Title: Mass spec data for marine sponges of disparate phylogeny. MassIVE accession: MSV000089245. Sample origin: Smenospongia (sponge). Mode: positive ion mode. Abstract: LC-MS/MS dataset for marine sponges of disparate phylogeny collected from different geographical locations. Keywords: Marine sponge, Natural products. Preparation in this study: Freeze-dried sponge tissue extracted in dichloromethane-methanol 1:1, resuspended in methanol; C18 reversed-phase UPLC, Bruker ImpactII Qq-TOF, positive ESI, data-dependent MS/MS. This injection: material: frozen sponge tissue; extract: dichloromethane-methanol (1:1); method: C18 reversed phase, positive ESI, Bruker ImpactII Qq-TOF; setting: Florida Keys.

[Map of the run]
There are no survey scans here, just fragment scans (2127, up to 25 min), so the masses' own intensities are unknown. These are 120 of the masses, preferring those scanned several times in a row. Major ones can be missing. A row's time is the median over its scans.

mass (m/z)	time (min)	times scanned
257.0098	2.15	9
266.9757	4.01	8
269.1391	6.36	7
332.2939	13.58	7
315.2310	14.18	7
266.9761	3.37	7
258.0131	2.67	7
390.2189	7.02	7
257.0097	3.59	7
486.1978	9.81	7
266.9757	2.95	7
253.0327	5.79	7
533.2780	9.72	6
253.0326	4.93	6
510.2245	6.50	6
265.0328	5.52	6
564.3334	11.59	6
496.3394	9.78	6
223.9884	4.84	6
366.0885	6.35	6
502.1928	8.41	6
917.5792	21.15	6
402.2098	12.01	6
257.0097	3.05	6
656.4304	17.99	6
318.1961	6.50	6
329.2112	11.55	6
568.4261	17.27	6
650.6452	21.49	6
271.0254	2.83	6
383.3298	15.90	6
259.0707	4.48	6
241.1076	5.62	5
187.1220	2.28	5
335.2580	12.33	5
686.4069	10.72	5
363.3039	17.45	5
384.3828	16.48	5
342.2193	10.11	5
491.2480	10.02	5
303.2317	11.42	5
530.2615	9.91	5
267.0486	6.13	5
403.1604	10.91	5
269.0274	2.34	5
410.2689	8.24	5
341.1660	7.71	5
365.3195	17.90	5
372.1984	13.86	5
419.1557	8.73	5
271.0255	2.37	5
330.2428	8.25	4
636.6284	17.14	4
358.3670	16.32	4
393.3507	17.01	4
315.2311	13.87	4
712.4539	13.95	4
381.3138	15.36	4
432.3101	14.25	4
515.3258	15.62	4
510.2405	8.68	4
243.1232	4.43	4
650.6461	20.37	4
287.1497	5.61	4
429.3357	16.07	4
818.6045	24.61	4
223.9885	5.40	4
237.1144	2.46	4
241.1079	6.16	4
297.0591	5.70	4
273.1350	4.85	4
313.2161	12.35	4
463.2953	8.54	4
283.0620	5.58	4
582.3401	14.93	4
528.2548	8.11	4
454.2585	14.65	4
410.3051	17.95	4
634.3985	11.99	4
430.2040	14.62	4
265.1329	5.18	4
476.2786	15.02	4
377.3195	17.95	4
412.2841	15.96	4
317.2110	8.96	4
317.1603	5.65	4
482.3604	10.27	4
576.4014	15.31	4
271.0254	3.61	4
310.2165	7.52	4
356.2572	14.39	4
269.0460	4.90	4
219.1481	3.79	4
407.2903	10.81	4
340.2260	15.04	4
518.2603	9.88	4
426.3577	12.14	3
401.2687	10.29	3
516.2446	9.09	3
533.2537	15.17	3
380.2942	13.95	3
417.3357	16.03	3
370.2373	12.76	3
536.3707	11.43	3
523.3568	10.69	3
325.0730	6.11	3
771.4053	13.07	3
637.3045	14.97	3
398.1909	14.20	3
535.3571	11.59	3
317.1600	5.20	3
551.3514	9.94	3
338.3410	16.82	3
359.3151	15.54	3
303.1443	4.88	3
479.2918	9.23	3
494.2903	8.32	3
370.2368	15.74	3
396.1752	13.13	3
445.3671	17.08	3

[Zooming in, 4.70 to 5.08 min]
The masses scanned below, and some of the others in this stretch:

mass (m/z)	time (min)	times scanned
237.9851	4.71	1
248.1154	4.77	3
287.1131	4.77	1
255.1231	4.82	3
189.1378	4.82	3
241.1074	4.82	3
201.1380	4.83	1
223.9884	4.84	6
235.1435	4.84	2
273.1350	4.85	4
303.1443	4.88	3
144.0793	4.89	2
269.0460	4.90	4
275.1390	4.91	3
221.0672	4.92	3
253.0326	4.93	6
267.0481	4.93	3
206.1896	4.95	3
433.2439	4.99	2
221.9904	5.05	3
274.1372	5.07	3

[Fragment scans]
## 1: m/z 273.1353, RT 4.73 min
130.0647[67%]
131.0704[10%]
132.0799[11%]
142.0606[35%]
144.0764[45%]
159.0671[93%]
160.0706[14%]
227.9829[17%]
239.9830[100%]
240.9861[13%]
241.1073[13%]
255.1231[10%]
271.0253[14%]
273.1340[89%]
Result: Tentative composition C14H17N4O2+. Another ion of the same compound would help confirm this.
Fragment ions:
130.0647 C9H8N+
132.0799 C9H10N+
142.0606 C5H8N3O2+
144.0764 C5H10N3O2+
159.0671 C8H7N4+
241.1073 C13H13N4O+
255.1231 C14H15N4O+
273.1340 precursor

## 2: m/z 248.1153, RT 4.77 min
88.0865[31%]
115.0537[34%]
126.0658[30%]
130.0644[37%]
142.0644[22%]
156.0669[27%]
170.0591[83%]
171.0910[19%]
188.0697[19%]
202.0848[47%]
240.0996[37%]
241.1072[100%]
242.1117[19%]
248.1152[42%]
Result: Reads as metal adduct ion.

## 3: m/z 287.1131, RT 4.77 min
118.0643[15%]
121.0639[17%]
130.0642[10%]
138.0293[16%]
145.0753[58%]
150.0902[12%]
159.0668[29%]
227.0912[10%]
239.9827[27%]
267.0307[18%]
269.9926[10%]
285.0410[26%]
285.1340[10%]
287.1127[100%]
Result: Tentative composition C14H15N4O3+.
Fragment ions:
118.0643 C8H8N+
121.0639 C8H9O+
130.0642 C9H8N+
138.0293 C5H4N3O2+
145.0753 C9H9N2+
150.0902 C9H12NO+
159.0668 C8H7N4+
227.0912 C12H11N4O+
287.1127 precursor

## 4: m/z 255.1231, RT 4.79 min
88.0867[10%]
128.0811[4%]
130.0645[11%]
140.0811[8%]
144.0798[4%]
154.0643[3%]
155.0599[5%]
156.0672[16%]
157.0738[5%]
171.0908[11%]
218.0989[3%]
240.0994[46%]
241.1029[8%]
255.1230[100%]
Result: C14H15N4O+; most likely C14H14N4O as [M+H]+. No structure assigned.
Possible structures for C14H14N4O [M+H]+ (probability):
[H]N=C1N(C)C(=O)C(=Cc2c[nH]c3ccccc23)N1C (30%)
CN=C1N=C(O)C(=Cc2c[nH]c3ccccc23)N1C (20%)
CNc1nc(C=C2C=Nc3ccccc32)c(O)n1C (11%)
not listed (39%)
Fragment ions:
128.0811 C5H10N3O+
130.0645 C9H8N+
140.0811 C6H10N3O+
144.0798 C10H10N+
154.0643 C11H8N+
155.0599 C10H7N2+
156.0672 C10H8N2+•
171.0908 C11H11N2+
240.0994 C13H12N4O+•
255.1230 precursor

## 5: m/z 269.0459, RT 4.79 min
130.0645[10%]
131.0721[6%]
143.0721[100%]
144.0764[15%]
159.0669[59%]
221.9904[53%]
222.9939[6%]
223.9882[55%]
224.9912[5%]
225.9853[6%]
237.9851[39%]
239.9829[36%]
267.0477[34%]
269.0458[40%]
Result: Tentative formulas, best first: C15H10ClN2O+, score 0.13. Precursor loses C2H7N to 223.9882. Fragments with one fitting formula: 130.0645 C9H8N+.

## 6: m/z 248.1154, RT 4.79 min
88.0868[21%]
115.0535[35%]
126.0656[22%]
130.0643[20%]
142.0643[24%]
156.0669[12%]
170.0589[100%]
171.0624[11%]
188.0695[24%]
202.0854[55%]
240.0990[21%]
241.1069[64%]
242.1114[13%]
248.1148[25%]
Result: Reads as metal adduct ion.

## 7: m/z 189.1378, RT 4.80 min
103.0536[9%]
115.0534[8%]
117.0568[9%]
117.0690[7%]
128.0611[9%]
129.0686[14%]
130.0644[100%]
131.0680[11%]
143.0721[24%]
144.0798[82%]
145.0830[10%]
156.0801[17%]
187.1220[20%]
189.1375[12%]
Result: C12H17N2+; most likely C12H16N2 as [M+H]+. No structure assigned. Likely class: Indoles and derivatives.
Fragment ions:
103.0536 C8H7+
115.0534 C9H7+
117.0690 C9H9+
129.0686 C10H9+
130.0644 C9H8N+
143.0721 C10H9N+•
144.0798 C10H10N+
189.1375 precursor

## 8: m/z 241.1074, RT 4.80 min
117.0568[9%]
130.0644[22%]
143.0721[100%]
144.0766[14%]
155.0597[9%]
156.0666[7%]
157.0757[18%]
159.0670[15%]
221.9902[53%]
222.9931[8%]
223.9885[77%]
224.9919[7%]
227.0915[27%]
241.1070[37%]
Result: C13H13N4O+; most likely C13H12N4O as [M+H]+. No structure assigned. A better scan would help confirm this.
Possible structures for C13H12N4O [M+H]+ (probability):
CN1C(=N)NC(=Cc2c[nH]c3ccccc23)C1=O (18%)
CNc1nc(O)c(C=C2C=Nc3ccccc32)[nH]1 (14%)
5-isoquinolin-4-yl-2-methyliminoimidazolidin-4-one, CN=C1NC(=O)C(c2cncc3ccccc23)N1 (5%)
CN1C(=N)NC(=O)C1=Cc1c[nH]c2ccccc12 (4%)
not listed (59%)
Fragment ions:
130.0644 C9H8N+
143.0721 C10H9N+•
155.0597 C10H7N2+
157.0757 C10H9N2+
159.0670 C8H7N4+
227.0915 C12H11N4O+
241.1070 precursor

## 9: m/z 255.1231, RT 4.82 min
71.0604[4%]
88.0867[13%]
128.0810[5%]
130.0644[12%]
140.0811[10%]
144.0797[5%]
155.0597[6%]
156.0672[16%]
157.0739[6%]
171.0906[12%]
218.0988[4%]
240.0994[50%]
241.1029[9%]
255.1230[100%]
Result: C14H15N4O+; most likely C14H14N4O as [M+H]+. No structure assigned.
Possible structures for C14H14N4O [M+H]+ (probability):
[H]N=C1N(C)C(=O)C(=Cc2c[nH]c3ccccc23)N1C (30%)
CN=C1N=C(O)C(=Cc2c[nH]c3ccccc23)N1C (20%)
CNc1nc(C=C2C=Nc3ccccc32)c(O)n1C (11%)
not listed (39%)
Fragment ions:
71.0604 C3H7N2+
128.0810 C5H10N3O+
130.0644 C9H8N+
140.0811 C6H10N3O+
144.0797 C10H10N+
155.0597 C10H7N2+
156.0672 C10H8N2+•
171.0906 C11H11N2+
240.0994 C13H12N4O+•
255.1230 precursor

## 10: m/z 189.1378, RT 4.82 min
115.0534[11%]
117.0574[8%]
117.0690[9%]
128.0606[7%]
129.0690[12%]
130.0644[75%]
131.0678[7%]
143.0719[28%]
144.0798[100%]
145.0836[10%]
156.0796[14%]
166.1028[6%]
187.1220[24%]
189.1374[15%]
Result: C12H17N2+; most likely C12H16N2 as [M+H]+. No structure assigned. Likely class: Indoles and derivatives.
Fragment ions:
115.0534 C9H7+
117.0690 C9H9+
129.0690 C10H9+
130.0644 C9H8N+
143.0719 C10H9N+•
144.0798 C10H10N+
189.1374 precursor

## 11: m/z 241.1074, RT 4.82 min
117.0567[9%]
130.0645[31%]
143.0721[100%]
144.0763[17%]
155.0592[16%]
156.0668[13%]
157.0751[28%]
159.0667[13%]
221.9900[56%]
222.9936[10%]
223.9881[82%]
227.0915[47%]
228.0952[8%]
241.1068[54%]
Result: C13H13N4O+; most likely C13H12N4O as [M+H]+. No structure assigned. A better scan would help confirm this.
Possible structures for C13H12N4O [M+H]+ (probability):
CN1C(=N)NC(=Cc2c[nH]c3ccccc23)C1=O (18%)
CNc1nc(O)c(C=C2C=Nc3ccccc32)[nH]1 (14%)
5-isoquinolin-4-yl-2-methyliminoimidazolidin-4-one, CN=C1NC(=O)C(c2cncc3ccccc23)N1 (5%)
CN1C(=N)NC(=O)C1=Cc1c[nH]c2ccccc12 (4%)
not listed (59%)
Fragment ions:
130.0645 C9H8N+
143.0721 C10H9N+•
155.0592 C10H7N2+
156.0668 C10H8N2+•
157.0751 C10H9N2+
159.0667 C8H7N4+
227.0915 C12H11N4O+
241.1068 precursor

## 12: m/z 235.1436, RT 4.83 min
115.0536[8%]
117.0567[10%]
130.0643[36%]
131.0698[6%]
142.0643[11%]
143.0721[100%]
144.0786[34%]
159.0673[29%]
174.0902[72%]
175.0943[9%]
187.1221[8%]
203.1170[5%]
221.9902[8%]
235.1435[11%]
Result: C13H19N2O2+; most likely C13H18N2O2 as [M+H]+. No structure assigned. Likely class: Indoles and derivatives.
Possible structures for C13H18N2O2 [M+H]+ (probability):
5-methoxy DMT N-oxide, COc1ccc2[nH]cc(CC[N+](C)(C)[O-])c2c1 (14%)
COn1cc(CC[N+](C)(C)[O-])c2ccccc21 (in silico) (9%)
not listed (77%)
Fragment ions:
115.0536 C9H7+
130.0643 C9H8N+
142.0643 C10H8N+
143.0721 C10H9N+•
159.0673 C10H9NO+•
174.0902 C11H12NO+
187.1221 C12H15N2+
203.1170 C12H15N2O+
235.1435 precursor

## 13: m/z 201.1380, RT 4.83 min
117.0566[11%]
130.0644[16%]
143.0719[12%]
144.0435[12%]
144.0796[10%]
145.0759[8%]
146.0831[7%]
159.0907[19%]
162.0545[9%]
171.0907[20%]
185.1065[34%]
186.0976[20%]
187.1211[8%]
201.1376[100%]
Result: Composition C13H17N2+; not identified further.
Fragment ions:
117.0566 C8H7N+•
130.0644 C9H8N+
143.0719 C10H9N+•
144.0796 C10H10N+
145.0759 C9H9N2+
146.0831 C9H10N2+•
159.0907 C10H11N2+
171.0907 C11H11N2+
185.1065 C12H13N2+
201.1376 precursor

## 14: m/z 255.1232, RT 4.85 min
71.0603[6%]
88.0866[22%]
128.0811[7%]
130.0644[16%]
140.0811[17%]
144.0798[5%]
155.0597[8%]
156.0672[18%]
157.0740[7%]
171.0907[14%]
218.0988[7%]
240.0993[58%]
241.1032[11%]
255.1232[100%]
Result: C14H15N4O+; most likely C14H14N4O as [M+H]+. No structure assigned.
Possible structures for C14H14N4O [M+H]+ (probability):
[H]N=C1N(C)C(=O)C(=Cc2c[nH]c3ccccc23)N1C (30%)
CN=C1N=C(O)C(=Cc2c[nH]c3ccccc23)N1C (20%)
CNc1nc(C=C2C=Nc3ccccc32)c(O)n1C (11%)
not listed (39%)
Fragment ions:
71.0603 C3H7N2+
128.0811 C5H10N3O+
130.0644 C9H8N+
140.0811 C6H10N3O+
144.0798 C10H10N+
155.0597 C10H7N2+
156.0672 C10H8N2+•
171.0907 C11H11N2+
240.0993 C13H12N4O+•
255.1232 precursor

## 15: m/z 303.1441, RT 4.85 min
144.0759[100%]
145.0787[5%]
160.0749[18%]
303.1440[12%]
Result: Tentative formulas, best first: C15H19N4O3+, score 0.37. Fragments with one fitting formula: 144.0759 C5H10N3O2+.

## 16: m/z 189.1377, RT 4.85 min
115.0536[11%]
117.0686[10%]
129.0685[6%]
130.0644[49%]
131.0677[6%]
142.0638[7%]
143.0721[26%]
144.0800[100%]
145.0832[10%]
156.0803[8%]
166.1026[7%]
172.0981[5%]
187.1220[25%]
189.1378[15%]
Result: C12H17N2+; most likely C12H16N2 as [M+H]+. No structure assigned. Likely class: Indoles and derivatives.
Fragment ions:
115.0536 C9H7+
117.0686 C9H9+
129.0685 C10H9+
130.0644 C9H8N+
143.0721 C10H9N+•
144.0800 C10H10N+
189.1378 precursor

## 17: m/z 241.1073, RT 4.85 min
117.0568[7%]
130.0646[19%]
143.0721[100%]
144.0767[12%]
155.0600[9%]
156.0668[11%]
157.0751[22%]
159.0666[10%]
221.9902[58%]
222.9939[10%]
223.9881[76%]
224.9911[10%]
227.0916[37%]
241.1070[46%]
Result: C13H13N4O+; most likely C13H12N4O as [M+H]+. No structure assigned. A better scan would help confirm this.
Possible structures for C13H12N4O [M+H]+ (probability):
CN1C(=N)NC(=Cc2c[nH]c3ccccc23)C1=O (21%)
CNc1nc(O)c(C=C2C=Nc3ccccc32)[nH]1 (16%)
5-isoquinolin-4-yl-2-methyliminoimidazolidin-4-one, CN=C1NC(=O)C(c2cncc3ccccc23)N1 (6%)
CN1C(=N)NC(=O)C1=Cc1c[nH]c2ccccc12 (4%)
not listed (53%)
Fragment ions:
130.0646 C9H8N+
143.0721 C10H9N+•
155.0600 C10H7N2+
157.0751 C10H9N2+
159.0666 C8H7N4+
227.0916 C12H11N4O+
241.1070 precursor

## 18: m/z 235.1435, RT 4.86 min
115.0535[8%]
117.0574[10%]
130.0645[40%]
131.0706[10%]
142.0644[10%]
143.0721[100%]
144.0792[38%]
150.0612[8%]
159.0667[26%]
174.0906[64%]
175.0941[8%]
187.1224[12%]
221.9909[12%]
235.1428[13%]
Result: C13H19N2O2+; most likely C13H18N2O2 as [M+H]+. No structure assigned. Likely class: Indoles and derivatives.
Possible structures for C13H18N2O2 [M+H]+ (probability):
5-methoxy DMT N-oxide, COc1ccc2[nH]cc(CC[N+](C)(C)[O-])c2c1 (14%)
COn1cc(CC[N+](C)(C)[O-])c2ccccc21 (in silico) (9%)
not listed (77%)
Fragment ions:
115.0535 C9H7+
130.0645 C9H8N+
142.0644 C10H8N+
143.0721 C10H9N+•
159.0667 C10H9NO+•
174.0906 C11H12NO+
187.1224 C12H15N2+
235.1428 precursor

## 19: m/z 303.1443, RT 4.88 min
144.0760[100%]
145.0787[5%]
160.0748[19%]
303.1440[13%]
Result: Tentative formulas, best first: C15H19N4O3+, score 0.46. Fragments with one fitting formula: 144.0760 C5H10N3O2+.

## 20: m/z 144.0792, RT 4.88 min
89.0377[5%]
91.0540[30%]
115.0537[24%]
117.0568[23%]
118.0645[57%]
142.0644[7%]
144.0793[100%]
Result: Composition C10H10N+; not identified further. Likely class: Indoles and derivatives.
Fragment ions:
89.0377 C7H5+
91.0540 C7H7+
115.0537 C9H7+
117.0568 C8H7N+•
118.0645 C8H8N+
144.0793 precursor

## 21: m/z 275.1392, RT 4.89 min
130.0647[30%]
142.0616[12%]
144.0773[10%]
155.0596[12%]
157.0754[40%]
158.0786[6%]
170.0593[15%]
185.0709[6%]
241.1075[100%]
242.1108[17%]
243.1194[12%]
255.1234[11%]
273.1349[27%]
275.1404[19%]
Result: Tentative composition C15H19N2O3+.

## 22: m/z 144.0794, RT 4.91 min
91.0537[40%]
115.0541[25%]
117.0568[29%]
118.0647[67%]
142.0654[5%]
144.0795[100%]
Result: Composition C10H10N+; not identified further. Likely class: Indoles and derivatives.
Fragment ions:
91.0537 C7H7+
115.0541 C9H7+
117.0568 C8H7N+•
118.0647 C8H8N+
144.0795 precursor

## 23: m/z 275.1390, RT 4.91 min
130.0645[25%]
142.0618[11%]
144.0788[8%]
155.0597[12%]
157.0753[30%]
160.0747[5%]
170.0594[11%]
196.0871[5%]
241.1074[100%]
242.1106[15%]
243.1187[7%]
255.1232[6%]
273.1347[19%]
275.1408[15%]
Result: Tentative composition C15H19N2O3+.

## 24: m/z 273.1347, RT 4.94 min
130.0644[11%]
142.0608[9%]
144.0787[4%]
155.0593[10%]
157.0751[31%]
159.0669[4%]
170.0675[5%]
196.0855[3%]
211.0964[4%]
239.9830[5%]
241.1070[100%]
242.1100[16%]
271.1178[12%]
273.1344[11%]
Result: Tentative formulas, best first: C14H17N4O2+, score 0.63. If right, neutral C14H16N4O2, [M+H]+. Under C14H17N4O2+: peaks explained: 241.1070 C13H13N4O+, 159.0669 C8H7N4+, 157.0751 C10H9N2+, 155.0593 C10H7N2+, 142.0608 C5H8N3O2+, 130.0644 C9H8N+.

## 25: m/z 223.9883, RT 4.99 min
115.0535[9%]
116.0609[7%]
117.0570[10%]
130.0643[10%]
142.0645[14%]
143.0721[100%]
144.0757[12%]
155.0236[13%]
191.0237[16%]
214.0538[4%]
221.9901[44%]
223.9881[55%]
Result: Tentative composition C10H9BrN+. What was isolated is the M+2 isotope of that ion.

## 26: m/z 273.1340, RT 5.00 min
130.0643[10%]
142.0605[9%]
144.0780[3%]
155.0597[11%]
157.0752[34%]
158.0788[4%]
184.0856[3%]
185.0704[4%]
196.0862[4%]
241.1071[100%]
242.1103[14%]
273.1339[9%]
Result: Tentative formulas, best first: C14H17N4O2+, score 0.66. If right, neutral C14H16N4O2, [M+H]+. Under C14H17N4O2+: fragments: 241.1071 C13H13N4O+, 157.0752 C10H9N2+, 155.0597 C10H7N2+, 142.0605 C5H8N3O2+, 130.0643 C9H8N+. Precursor loses CH4O to 241.1071.

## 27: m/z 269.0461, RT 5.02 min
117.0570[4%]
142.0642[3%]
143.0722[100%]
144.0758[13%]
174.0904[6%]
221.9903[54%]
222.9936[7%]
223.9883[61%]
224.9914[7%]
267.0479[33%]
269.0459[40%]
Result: Tentative composition C12H16BrN2+. What was isolated is the M+2 isotope of that ion.

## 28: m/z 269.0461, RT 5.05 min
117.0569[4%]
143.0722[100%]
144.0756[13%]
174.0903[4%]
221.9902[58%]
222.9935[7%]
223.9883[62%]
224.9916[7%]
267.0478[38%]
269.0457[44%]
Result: Tentative composition C12H16BrN2+. What was isolated is the M+2 isotope of that ion.

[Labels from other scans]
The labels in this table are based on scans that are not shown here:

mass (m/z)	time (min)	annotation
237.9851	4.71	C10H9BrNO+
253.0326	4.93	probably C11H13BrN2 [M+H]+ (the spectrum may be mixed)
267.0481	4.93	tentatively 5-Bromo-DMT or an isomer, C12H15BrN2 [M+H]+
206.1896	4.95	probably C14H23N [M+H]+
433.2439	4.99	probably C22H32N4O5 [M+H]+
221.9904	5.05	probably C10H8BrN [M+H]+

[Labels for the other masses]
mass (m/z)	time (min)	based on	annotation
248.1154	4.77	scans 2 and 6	probably a metal adduct ion
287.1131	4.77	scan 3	tentatively C14H15N4O3+
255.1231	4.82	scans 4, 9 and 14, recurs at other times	probably C14H14N4O [M+H]+ (perhaps background, or a peak's tail)
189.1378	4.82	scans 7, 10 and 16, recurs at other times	probably C12H16N2 [M+H]+ (perhaps background, or a peak's tail)
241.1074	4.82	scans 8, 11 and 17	probably C13H12N4O [M+H]+
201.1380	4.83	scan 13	C13H17N2+
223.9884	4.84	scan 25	perhaps an isotope peak of C10H9BrN+
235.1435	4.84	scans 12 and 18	probably C13H18N2O2 [M+H]+
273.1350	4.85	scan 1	tentatively C14H17N4O2+
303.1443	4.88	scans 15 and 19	unassigned
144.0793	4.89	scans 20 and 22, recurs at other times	C10H10N+ (perhaps background, or a peak's tail)
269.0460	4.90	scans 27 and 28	perhaps an isotope peak of C12H16BrN2+
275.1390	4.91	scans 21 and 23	tentatively C15H19N2O3+
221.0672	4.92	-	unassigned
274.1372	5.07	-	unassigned